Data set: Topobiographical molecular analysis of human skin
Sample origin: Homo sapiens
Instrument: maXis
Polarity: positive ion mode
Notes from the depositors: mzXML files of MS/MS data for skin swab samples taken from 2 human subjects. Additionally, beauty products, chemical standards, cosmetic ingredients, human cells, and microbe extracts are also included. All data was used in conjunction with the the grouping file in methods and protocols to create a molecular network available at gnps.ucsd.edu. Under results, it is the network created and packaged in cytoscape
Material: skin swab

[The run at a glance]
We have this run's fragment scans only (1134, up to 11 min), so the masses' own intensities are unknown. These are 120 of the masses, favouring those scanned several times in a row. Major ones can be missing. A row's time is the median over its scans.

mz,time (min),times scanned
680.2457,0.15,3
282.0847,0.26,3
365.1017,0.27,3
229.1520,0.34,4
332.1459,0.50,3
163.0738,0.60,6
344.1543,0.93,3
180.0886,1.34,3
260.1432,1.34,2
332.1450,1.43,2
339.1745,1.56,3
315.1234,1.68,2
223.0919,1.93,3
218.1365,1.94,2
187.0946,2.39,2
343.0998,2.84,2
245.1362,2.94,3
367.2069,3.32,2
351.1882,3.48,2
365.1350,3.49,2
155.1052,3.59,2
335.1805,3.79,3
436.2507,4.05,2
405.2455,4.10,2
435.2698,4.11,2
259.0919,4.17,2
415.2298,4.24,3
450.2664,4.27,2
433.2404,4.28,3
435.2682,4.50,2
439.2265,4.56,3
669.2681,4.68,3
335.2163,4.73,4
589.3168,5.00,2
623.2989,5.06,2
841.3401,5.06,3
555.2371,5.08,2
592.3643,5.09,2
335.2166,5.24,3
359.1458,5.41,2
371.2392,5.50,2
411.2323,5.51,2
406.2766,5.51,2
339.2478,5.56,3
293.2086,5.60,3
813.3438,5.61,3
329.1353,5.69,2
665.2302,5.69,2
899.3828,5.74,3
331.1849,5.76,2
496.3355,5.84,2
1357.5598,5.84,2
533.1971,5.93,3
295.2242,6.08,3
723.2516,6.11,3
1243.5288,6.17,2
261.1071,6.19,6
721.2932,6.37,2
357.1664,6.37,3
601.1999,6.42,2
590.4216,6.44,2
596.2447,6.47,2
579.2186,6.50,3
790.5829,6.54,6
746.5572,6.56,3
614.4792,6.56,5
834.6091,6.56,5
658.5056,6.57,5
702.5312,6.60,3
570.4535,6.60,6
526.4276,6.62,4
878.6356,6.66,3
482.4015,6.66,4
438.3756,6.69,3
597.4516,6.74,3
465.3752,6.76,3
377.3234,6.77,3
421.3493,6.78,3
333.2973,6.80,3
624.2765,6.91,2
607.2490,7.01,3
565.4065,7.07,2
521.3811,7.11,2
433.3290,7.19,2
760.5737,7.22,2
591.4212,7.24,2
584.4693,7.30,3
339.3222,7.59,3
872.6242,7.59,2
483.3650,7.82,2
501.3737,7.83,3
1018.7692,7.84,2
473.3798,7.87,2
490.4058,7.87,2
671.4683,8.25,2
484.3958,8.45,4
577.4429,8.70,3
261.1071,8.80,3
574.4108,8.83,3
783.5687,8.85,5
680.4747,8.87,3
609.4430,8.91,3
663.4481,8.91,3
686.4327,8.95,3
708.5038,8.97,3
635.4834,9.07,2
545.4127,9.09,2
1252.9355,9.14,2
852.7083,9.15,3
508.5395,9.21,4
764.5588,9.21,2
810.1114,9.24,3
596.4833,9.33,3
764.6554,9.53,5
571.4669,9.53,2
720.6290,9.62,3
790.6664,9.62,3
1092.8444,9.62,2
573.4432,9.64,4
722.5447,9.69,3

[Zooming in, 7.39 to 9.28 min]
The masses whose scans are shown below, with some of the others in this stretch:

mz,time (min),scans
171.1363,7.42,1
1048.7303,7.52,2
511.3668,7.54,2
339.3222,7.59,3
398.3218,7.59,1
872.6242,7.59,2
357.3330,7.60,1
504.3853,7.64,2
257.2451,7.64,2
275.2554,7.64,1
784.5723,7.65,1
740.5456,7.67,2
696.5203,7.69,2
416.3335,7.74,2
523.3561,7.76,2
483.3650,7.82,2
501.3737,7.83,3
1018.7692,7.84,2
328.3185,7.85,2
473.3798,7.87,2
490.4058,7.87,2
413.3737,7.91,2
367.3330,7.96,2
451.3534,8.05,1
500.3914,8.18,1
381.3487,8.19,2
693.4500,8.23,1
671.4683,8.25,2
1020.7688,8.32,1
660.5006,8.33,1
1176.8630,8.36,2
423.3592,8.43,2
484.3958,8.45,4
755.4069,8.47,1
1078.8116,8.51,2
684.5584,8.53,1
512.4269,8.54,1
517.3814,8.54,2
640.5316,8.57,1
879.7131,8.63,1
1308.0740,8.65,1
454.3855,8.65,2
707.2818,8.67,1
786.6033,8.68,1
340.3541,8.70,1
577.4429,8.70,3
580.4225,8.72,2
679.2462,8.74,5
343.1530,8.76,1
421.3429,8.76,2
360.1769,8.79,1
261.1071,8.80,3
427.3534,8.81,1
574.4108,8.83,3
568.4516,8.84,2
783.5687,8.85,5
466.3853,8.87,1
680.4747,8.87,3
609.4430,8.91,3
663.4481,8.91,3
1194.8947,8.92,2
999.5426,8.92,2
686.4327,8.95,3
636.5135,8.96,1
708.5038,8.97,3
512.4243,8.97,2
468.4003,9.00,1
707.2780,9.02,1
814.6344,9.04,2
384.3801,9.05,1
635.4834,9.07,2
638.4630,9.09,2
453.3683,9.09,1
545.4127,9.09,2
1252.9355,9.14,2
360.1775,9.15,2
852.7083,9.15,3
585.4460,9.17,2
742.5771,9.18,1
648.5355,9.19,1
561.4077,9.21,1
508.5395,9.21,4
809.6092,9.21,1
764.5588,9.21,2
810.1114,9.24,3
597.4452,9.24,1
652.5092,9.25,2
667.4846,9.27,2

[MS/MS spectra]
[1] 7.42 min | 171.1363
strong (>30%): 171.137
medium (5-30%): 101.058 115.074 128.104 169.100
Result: Ion formula probably C10H19O2+. (p = 0.54).
Ranked candidates for C10H18O2 [M+H]+: 24% 2-Methylbutyl 3-methyl-2-butenoate, CCC(C)COC(=O)C=C(C)C | 76% something else
Assigned peaks: 171.137: C10H19O2+ precursor | 115.074: C6H11O2+ (C4H8 lost) | 101.058: C5H9O2+ (C5H10 lost)

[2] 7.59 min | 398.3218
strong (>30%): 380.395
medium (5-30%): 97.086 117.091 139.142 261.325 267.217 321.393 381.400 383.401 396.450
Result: Ion formula probably C23H44NO4+. A better scan would help confirm this. Much of the strong signal is not assigned to this ion.

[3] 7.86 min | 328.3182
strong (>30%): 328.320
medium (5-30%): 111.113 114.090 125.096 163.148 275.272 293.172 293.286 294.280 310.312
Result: Ion formula probably C20H42NO2+.

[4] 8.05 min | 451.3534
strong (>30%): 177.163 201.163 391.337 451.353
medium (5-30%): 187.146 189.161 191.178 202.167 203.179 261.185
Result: Ion formula probably C31H47O2+. (p = 0.88).
Assigned peaks: 451.353: C31H47O2+ precursor | 391.337: C29H43+ (C2H4O2 lost) | 261.185: C17H25O2+ (C14H22 lost) | 203.179: C15H23+ | 201.163: C15H21+ | 191.178: C14H23+ | 189.161: C14H21+ | 187.146: C14H19+ | 177.163: C13H21+

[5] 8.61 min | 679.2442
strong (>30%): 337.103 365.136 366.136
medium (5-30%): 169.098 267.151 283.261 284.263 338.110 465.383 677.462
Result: Ion formula probably C35H35N8O5S+. (p = 0.58).
Ranked candidates for C35H34N8O5S [M+H]+: 21% [C-]#[N+]C(=Cc1cc2c(s1)-c1ccc(N(C)CCOC(=O)NCc3ccc(COc4nc(N)nc5nc[nH]c45)cc3)cc1C2(C)C)C(=O)OC | 9% COC(=O)C(C#N)=Cc1cc2c(s1)-c1ccc(N(C)CCOC(=O)NCc3ccc(COc4nc(N)nc5nc[nH]c45)cc3)cc1C2(C)C | 70% something else

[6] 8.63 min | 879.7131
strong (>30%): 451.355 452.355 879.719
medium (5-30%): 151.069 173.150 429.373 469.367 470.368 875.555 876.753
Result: Ion formula probably C58H96NaO4+. A better scan would help confirm this. (p = 0.83).
Ranked candidates for C29H48O2 [2M+Na]+: 20% CCC(CCC(C)C1CCC2C3C(=O)C=C4CC(O)CCC4(C)C3CCC12C)C(C)C | 13% 6alpha-hydroxystigmast-4-en-3-one, CCC(CCC(C)C1CCC2C3CC(O)C4=CC(=O)CCC4(C)C3CCC12C)C(C)C | 3% CC(C)CCCC(C)C1CCC2(C)C3=C(CCC12C)C1(C)CCC(O)C(C)C1CC3=O | 64% something else

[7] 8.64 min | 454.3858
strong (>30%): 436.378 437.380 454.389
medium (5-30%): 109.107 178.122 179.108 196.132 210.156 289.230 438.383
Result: Ion formula probably C27H52NO4+. A better scan would help confirm this. (p = 0.69).
Assigned peaks: 454.389: C27H52NO4+ precursor | 436.378: C27H50NO3+ (H2O lost) | 196.132: C11H18NO2+ | 178.122: C11H16NO+

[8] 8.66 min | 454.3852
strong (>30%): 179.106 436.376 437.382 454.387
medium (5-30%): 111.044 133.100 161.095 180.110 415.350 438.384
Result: Ion formula probably C27H52NO4+. A better scan would help confirm this. (p = 0.70).
Assigned peaks: 454.387: C27H52NO4+ precursor | 436.376: C27H50NO3+ (H2O lost) | 179.106: C11H15O2+ | 161.095: C11H13O+ | 133.100: C10H13+ | 111.044: C6H7O2+

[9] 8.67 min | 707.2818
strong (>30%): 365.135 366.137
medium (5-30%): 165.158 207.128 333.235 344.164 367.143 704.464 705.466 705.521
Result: [2M+Na]+ of C20H22O5; probably Di(propylene glycol) dibenzoate, CC(COCC(C)OC(=O)c1ccccc1)OC(=O)c1ccccc1 or a near isomer. (p = 0.82) Likely class: Benzene and substituted derivatives. Another ion of the same compound would help confirm this.

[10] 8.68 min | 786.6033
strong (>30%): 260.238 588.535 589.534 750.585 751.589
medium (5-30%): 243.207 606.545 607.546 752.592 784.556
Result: A weak lead: HexCer 38:2;O4, C44H83NO10, [M+H]+. (p = 0.58).
Assigned peaks: 750.585: C44H80NO8+ (2 H2O lost) | 607.546: C42H71O2+ | 606.545: C38H72NO4+ (C6H12O6 lost) | 588.535: C38H70NO3+ (C6H14O7 lost) | 260.238: C18H30N+ | 243.207: C18H27+

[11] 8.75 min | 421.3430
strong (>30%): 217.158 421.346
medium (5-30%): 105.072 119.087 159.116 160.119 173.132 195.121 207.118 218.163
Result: Ion formula probably C30H45O+. A better scan would help confirm this. (p = 0.74).
Assigned peaks: 421.346: C30H45O+ precursor | 217.158: C15H21O+ | 207.118: C16H15+ | 173.132: C13H17+ | 159.116: C12H15+ | 119.087: C9H11+

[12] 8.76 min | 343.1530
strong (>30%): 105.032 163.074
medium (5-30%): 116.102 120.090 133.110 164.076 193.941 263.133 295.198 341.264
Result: Tentatively Di(propylene glycol) dibenzoate, CC(COCC(C)OC(=O)c1ccccc1)OC(=O)c1ccccc1 (C20H22O5, [M+H]+). A better scan would help confirm this. (p = 0.69).
Ranked candidates for C20H22O5 [M+H]+: 69% Di(propylene glycol) dibenzoate, CC(COCC(C)OC(=O)c1ccccc1)OC(=O)c1ccccc1 | 8% 3-(3-benzoyloxypropoxy)propyl benzoate, O=C(OCCCOCCCOC(=O)c1ccccc1)c1ccccc1 | 5% 2-(2-benzoyloxypropoxy)propyl benzoate, CC(COC(=O)c1ccccc1)OCC(C)OC(=O)c1ccccc1 | 18% something else
Assigned peaks: 163.074: C10H11O2+ (C10H12O3 lost) | 105.032: C7H5O+

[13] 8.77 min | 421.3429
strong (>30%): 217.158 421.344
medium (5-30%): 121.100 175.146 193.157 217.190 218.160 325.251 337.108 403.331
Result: Ion formula probably C30H45O+. A better scan would help confirm this. (p = 0.72).
Assigned peaks: 421.344: C30H45O+ precursor | 403.331: C30H43+ (H2O lost) | 325.251: C23H33O+ (C7H12 lost) | 217.158: C15H21O+ | 193.157: C13H21O+ | 175.146: C13H19+ | 121.100: C9H13+

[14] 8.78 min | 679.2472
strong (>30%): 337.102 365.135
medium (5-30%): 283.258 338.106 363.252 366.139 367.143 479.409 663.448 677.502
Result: Ion formula probably C35H35N8O5S+. (p = 0.58).
Ranked candidates for C35H34N8O5S [M+H]+: 21% [C-]#[N+]C(=Cc1cc2c(s1)-c1ccc(N(C)CCOC(=O)NCc3ccc(COc4nc(N)nc5nc[nH]c45)cc3)cc1C2(C)C)C(=O)OC | 7% COC(=O)C(C#N)=Cc1cc2c(s1)-c1ccc(N(C)CCOC(=O)NCc3ccc(COc4nc(N)nc5nc[nH]c45)cc3)cc1C2(C)C | 72% something else

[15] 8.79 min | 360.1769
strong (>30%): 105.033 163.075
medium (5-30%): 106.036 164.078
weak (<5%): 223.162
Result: [M+NH4]+ of C20H22O5; probably Di(propylene glycol) dibenzoate, CC(COCC(C)OC(=O)c1ccccc1)OC(=O)c1ccccc1 or a near isomer. (p = 0.83).
Ranked candidates for C20H22O5 [M+NH4]+: 34% Di(propylene glycol) dibenzoate, CC(COCC(C)OC(=O)c1ccccc1)OC(=O)c1ccccc1 | 14% 2-(2-benzoyloxypropoxy)propyl benzoate, CC(COC(=O)c1ccccc1)OCC(C)OC(=O)c1ccccc1 | 6% 2-(1-benzoyloxypropan-2-yloxy)propyl benzoate, CC(COC(=O)c1ccccc1)OC(C)COC(=O)c1ccccc1 | 4% 3-(3-benzoyloxypropoxy)propyl benzoate, O=C(OCCCOCCCOC(=O)c1ccccc1)c1ccccc1 | 42% something else
Assigned peaks: 163.075: C10H11O2+ (C10H15NO3 lost) | 105.033: C7H5O+

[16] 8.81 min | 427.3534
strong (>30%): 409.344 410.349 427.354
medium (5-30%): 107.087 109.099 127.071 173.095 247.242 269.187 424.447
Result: Ion formula probably C29H47O2+. A better scan would help confirm this. (p = 0.82).
Assigned peaks: 409.344: C29H45O+ (H2O lost) | 269.187: C19H25O+ (C10H22O lost) | 247.242: C18H31+ (C11H16O2 lost) | 173.095: C12H13O+ | 109.099: C8H13+ | 107.087: C8H11+

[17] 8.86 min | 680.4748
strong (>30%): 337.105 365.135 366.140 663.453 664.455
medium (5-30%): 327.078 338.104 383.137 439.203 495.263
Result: Ion formula probably C42H67NO4P+. A better scan would help confirm this. (p = 0.57).
Assigned peaks: 663.453: C42H64O4P+ (NH3 lost) | 495.263: C30H40O4P+ (C12H27N lost) | 439.203: C26H32O4P+ | 383.137: C22H24O4P+

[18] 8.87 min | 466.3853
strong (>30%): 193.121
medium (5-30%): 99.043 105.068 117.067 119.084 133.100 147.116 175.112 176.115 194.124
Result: Ion formula probably C28H52NO4+. A better scan would help confirm this. (p = 0.66).
Assigned peaks: 193.121: C12H17O2+ | 175.112: C12H15O+ | 147.116: C11H15+ | 133.100: C10H13+ | 119.084: C9H11+ | 105.068: C8H9+ | 99.043: C5H7O2+

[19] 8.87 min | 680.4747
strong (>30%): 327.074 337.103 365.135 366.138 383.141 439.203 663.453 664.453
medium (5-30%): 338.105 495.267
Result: Ion formula probably C42H67NO4P+. A better scan would help confirm this. (p = 0.61).
Assigned peaks: 664.453: C41H63NO4P+ (CH4 lost) | 663.453: C42H64O4P+ (NH3 lost) | 495.267: C30H40O4P+ (C12H27N lost) | 439.203: C26H32O4P+ | 383.141: C22H24O4P+ | 327.074: C18H16O4P+

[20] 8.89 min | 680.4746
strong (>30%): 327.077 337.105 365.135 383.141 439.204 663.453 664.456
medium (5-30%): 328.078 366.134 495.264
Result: Ion formula probably C42H67NO4P+. A better scan would help confirm this. (p = 0.73).
Assigned peaks: 663.453: C42H64O4P+ (NH3 lost) | 495.264: C30H40O4P+ (C12H27N lost) | 439.204: C26H32O4P+ | 383.141: C22H24O4P+

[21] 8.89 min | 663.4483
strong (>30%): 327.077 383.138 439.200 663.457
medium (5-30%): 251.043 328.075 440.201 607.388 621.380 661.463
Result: Ion formula probably C42H64O4P+.

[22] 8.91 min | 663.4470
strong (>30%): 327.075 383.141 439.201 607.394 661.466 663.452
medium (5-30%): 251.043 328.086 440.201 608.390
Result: Ion formula probably C42H64O4P+. A better scan would help confirm this. (p = 0.82).
Ranked candidates for C42H63O4P [M+H]+: 10% Tris(2,4-di-tert-butylphenyl)phosphate, CC(C)(C)c1ccc(OP(=O)(Oc2ccc(C(C)(C)C)cc2C(C)(C)C)Oc2ccc(C(C)(C)C)cc2C(C)(C)C)c(C(C)(C)C)c1 | 3% tris[4-(2-methylheptan-2-yl)phenyl] phosphate, CCCCCC(C)(C)c1ccc(OP(=O)(Oc2ccc(C(C)(C)CCCCC)cc2)Oc2ccc(C(C)(C)CCCCC)cc2)cc1 | 87% something else
Assigned peaks: 663.452: C42H64O4P+ precursor | 607.394: C38H56O4P+ (C4H8 lost) | 439.201: C26H32O4P+ | 383.141: C22H24O4P+ | 251.043: C12H12O4P+

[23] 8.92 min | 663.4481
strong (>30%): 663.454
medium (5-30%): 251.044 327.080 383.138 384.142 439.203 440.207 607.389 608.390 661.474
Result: Likely Tris(2,4-di-tert-butylphenyl)phosphate, CC(C)(C)c1ccc(OP(=O)(Oc2ccc(C(C)(C)C)cc2C(C)(C)C)Oc2ccc(C(C)(C)C)cc2C(C)(C)C)c(C(C)(C)C)c1 (C42H63O4P, [M+H]+). (p = 0.70).
Ranked candidates for C42H63O4P [M+H]+: 70% Tris(2,4-di-tert-butylphenyl)phosphate, CC(C)(C)c1ccc(OP(=O)(Oc2ccc(C(C)(C)C)cc2C(C)(C)C)Oc2ccc(C(C)(C)C)cc2C(C)(C)C)c(C(C)(C)C)c1 | 30% something else
Assigned peaks: 663.454: C42H64O4P+ precursor | 607.389: C38H56O4P+ (C4H8 lost) | 439.203: C26H32O4P+ | 383.138: C22H24O4P+ | 251.044: C12H12O4P+

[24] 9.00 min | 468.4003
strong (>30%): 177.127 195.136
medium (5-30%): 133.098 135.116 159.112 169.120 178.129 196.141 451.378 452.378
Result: Ion formula probably C28H54NO4+. A better scan would help confirm this. (p = 0.71).
Assigned peaks: 451.378: C28H51O4+ (NH3 lost) | 195.136: C12H19O2+ | 177.127: C12H17O+ | 169.120: C10H17O2+ | 135.116: C10H15+

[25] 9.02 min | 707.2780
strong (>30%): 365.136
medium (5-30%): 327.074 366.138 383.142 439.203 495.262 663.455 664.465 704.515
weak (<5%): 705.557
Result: Tentatively Di(propylene glycol) dibenzoate, CC(COCC(C)OC(=O)c1ccccc1)OC(=O)c1ccccc1 (C20H22O5, [2M+Na]+). (p = 0.58). Likely class: Benzene and substituted derivatives. Another ion of the same compound would help confirm this.
Assigned peaks: 327.074: C23H12NaO+

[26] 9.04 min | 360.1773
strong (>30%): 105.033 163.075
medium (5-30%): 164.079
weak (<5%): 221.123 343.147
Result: [M+NH4]+ of C20H22O5; probably Di(propylene glycol) dibenzoate, CC(COCC(C)OC(=O)c1ccccc1)OC(=O)c1ccccc1 or a near isomer. (p = 0.83).
Ranked candidates for C20H22O5 [M+NH4]+: 34% Di(propylene glycol) dibenzoate, CC(COCC(C)OC(=O)c1ccccc1)OC(=O)c1ccccc1 | 14% 2-(2-benzoyloxypropoxy)propyl benzoate, CC(COC(=O)c1ccccc1)OCC(C)OC(=O)c1ccccc1 | 6% 2-(1-benzoyloxypropan-2-yloxy)propyl benzoate, CC(COC(=O)c1ccccc1)OC(C)COC(=O)c1ccccc1 | 4% 3-(3-benzoyloxypropoxy)propyl benzoate, O=C(OCCCOCCCOC(=O)c1ccccc1)c1ccccc1 | 42% something else
Assigned peaks: 163.075: C10H11O2+ (C10H15NO3 lost) | 105.033: C7H5O+

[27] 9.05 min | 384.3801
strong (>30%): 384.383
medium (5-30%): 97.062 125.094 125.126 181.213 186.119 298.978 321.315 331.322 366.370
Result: Ion formula probably C24H50NO2+. A better scan would help confirm this.

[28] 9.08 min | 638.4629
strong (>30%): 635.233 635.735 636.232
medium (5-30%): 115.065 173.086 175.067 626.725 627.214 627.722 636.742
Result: Ion formula probably C34H65NNaO8+. Another ion of the same compound would help confirm this. Much of the strong signal is not assigned to this ion.

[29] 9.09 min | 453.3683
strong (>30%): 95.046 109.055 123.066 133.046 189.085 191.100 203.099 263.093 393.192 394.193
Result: Ion formula probably C31H49O2+. A better scan would help confirm this. Much of the strong signal is not assigned to this ion.

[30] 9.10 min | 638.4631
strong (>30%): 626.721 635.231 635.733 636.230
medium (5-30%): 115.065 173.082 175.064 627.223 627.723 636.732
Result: Ion formula probably C34H65NNaO8+. Another ion of the same compound would help confirm this. Much of the strong signal is not assigned to this ion.

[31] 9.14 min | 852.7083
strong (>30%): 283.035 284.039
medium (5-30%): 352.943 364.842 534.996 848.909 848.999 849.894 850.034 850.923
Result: Ion formula probably C54H94NO6+. A better scan would help confirm this.

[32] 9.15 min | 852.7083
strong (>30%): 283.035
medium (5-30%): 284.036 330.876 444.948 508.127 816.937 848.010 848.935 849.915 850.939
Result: Ion formula probably C54H94NO6+. A better scan would help confirm this.

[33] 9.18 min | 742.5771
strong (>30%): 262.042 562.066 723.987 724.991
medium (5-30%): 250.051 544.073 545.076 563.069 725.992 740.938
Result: Ion formula probably C42H80NO9+. A better scan would help confirm this. Much of the strong signal is not assigned to this ion.

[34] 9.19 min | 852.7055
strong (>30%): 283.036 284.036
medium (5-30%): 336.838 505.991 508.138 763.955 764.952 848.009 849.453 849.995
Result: Ion formula probably C54H94NO6+. A better scan would help confirm this.

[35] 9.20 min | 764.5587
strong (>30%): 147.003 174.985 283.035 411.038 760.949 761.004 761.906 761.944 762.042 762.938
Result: Ion formula probably C42H79NNaO9+. Another ion of the same compound would help confirm this.

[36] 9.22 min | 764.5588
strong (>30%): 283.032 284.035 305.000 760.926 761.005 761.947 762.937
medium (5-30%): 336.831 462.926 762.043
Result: Ion formula probably C42H79NNaO9+. Another ion of the same compound would help confirm this.

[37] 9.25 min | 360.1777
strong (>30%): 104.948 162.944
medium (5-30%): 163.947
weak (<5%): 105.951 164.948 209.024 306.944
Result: Ion formula probably C20H26NO5+. A better scan would help confirm this. Much of the strong signal is not assigned to this ion.

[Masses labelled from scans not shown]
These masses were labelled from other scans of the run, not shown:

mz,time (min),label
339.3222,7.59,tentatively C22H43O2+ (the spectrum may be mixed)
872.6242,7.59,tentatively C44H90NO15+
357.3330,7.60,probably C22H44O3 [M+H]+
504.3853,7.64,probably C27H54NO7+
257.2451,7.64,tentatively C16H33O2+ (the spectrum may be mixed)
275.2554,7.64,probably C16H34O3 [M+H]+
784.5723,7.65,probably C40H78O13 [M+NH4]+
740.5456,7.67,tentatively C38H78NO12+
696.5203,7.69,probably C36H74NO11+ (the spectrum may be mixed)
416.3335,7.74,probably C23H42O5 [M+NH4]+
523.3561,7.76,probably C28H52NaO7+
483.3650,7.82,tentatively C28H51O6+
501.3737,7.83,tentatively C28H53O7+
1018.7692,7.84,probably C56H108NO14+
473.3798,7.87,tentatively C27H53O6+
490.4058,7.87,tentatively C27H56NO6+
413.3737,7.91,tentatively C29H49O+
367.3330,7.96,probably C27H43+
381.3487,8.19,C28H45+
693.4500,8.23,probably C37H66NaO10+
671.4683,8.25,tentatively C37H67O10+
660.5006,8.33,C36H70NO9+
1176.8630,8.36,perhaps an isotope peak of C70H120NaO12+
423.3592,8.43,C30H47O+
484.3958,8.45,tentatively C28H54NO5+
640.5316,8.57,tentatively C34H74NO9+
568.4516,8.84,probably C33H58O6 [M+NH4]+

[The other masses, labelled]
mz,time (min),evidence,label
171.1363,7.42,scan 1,tentatively C10H19O2+
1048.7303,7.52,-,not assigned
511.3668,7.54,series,"likely an ethoxylated polymer, one of a series 44.026 Da apart in neutral mass"
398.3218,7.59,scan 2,tentatively C23H44NO4+ (the spectrum may be mixed)
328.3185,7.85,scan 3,tentatively C20H42NO2+
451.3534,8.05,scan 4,tentatively C31H47O2+
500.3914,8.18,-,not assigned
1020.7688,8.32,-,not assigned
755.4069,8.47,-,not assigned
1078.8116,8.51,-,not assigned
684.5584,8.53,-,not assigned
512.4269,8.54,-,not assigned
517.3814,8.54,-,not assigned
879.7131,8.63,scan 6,tentatively C58H96NaO4+
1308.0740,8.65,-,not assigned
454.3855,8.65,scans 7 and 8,tentatively C27H52NO4+
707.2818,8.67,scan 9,"likely Di(propylene glycol) dibenzoate or an isomer, C20H22O5 [2M+Na]+, usually a lab contaminant"
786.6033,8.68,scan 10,"tentatively HexCer 38:2;O4, C44H83NO10 [M+H]+"
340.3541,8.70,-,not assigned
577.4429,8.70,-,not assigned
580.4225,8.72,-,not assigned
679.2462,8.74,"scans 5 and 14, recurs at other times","tentatively C35H35N8O5S+ (perhaps background, or a peak's tail)"
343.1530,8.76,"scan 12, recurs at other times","tentatively Di(propylene glycol) dibenzoate, C20H22O5 [M+H]+, usually a lab contaminant (perhaps background, or a peak's tail)"
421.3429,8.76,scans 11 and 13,tentatively C30H45O+
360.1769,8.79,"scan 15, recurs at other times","likely Di(propylene glycol) dibenzoate or an isomer, C20H22O5 [M+NH4]+, usually a lab contaminant (perhaps background, or a peak's tail)"
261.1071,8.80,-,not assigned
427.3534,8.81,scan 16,tentatively C29H47O2+
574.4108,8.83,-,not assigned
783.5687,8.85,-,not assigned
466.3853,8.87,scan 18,tentatively C28H52NO4+
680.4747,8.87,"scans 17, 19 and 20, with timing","probably [M+NH4]+ of the molecule that gives 663.4481 (likely Tris(2,4-di-tert-butylphenyl)phosphate), usually a lab contaminant"
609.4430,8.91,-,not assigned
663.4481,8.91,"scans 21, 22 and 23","likely Tris(2,4-di-tert-butylphenyl)phosphate, C42H63O4P [M+H]+, usually a lab contaminant"
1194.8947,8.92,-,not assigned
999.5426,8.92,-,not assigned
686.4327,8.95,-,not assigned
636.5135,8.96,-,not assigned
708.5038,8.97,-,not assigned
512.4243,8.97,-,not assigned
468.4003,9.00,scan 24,tentatively C28H54NO4+
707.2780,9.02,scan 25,"tentatively Di(propylene glycol) dibenzoate, C20H22O5 [2M+Na]+, usually a lab contaminant"
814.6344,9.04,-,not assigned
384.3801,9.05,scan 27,tentatively C24H50NO2+
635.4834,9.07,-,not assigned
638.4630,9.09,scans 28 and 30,tentatively C34H65NNaO8+ (the spectrum may be mixed)
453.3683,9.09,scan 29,tentatively C31H49O2+ (the spectrum may be mixed)
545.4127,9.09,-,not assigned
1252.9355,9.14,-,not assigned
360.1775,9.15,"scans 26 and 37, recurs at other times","likely Di(propylene glycol) dibenzoate or an isomer, C20H22O5 [M+NH4]+, usually a lab contaminant (perhaps background, or a peak's tail)"
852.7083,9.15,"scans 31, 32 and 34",tentatively C54H94NO6+
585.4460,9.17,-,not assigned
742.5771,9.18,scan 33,tentatively C42H80NO9+ (the spectrum may be mixed)
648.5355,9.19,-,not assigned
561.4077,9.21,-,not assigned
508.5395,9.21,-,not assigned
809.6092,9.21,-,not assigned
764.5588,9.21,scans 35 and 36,tentatively C42H79NNaO9+
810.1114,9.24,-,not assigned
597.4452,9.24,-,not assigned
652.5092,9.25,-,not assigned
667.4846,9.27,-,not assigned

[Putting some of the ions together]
- At 8.91 min, 2 masses probably come from one molecule, likely Tris(2,4-di-tert-butylphenyl)phosphate (C42H63O4P), usually a lab contaminant: 663.4481 [M+H]+ and 680.4747 [M+NH4]+.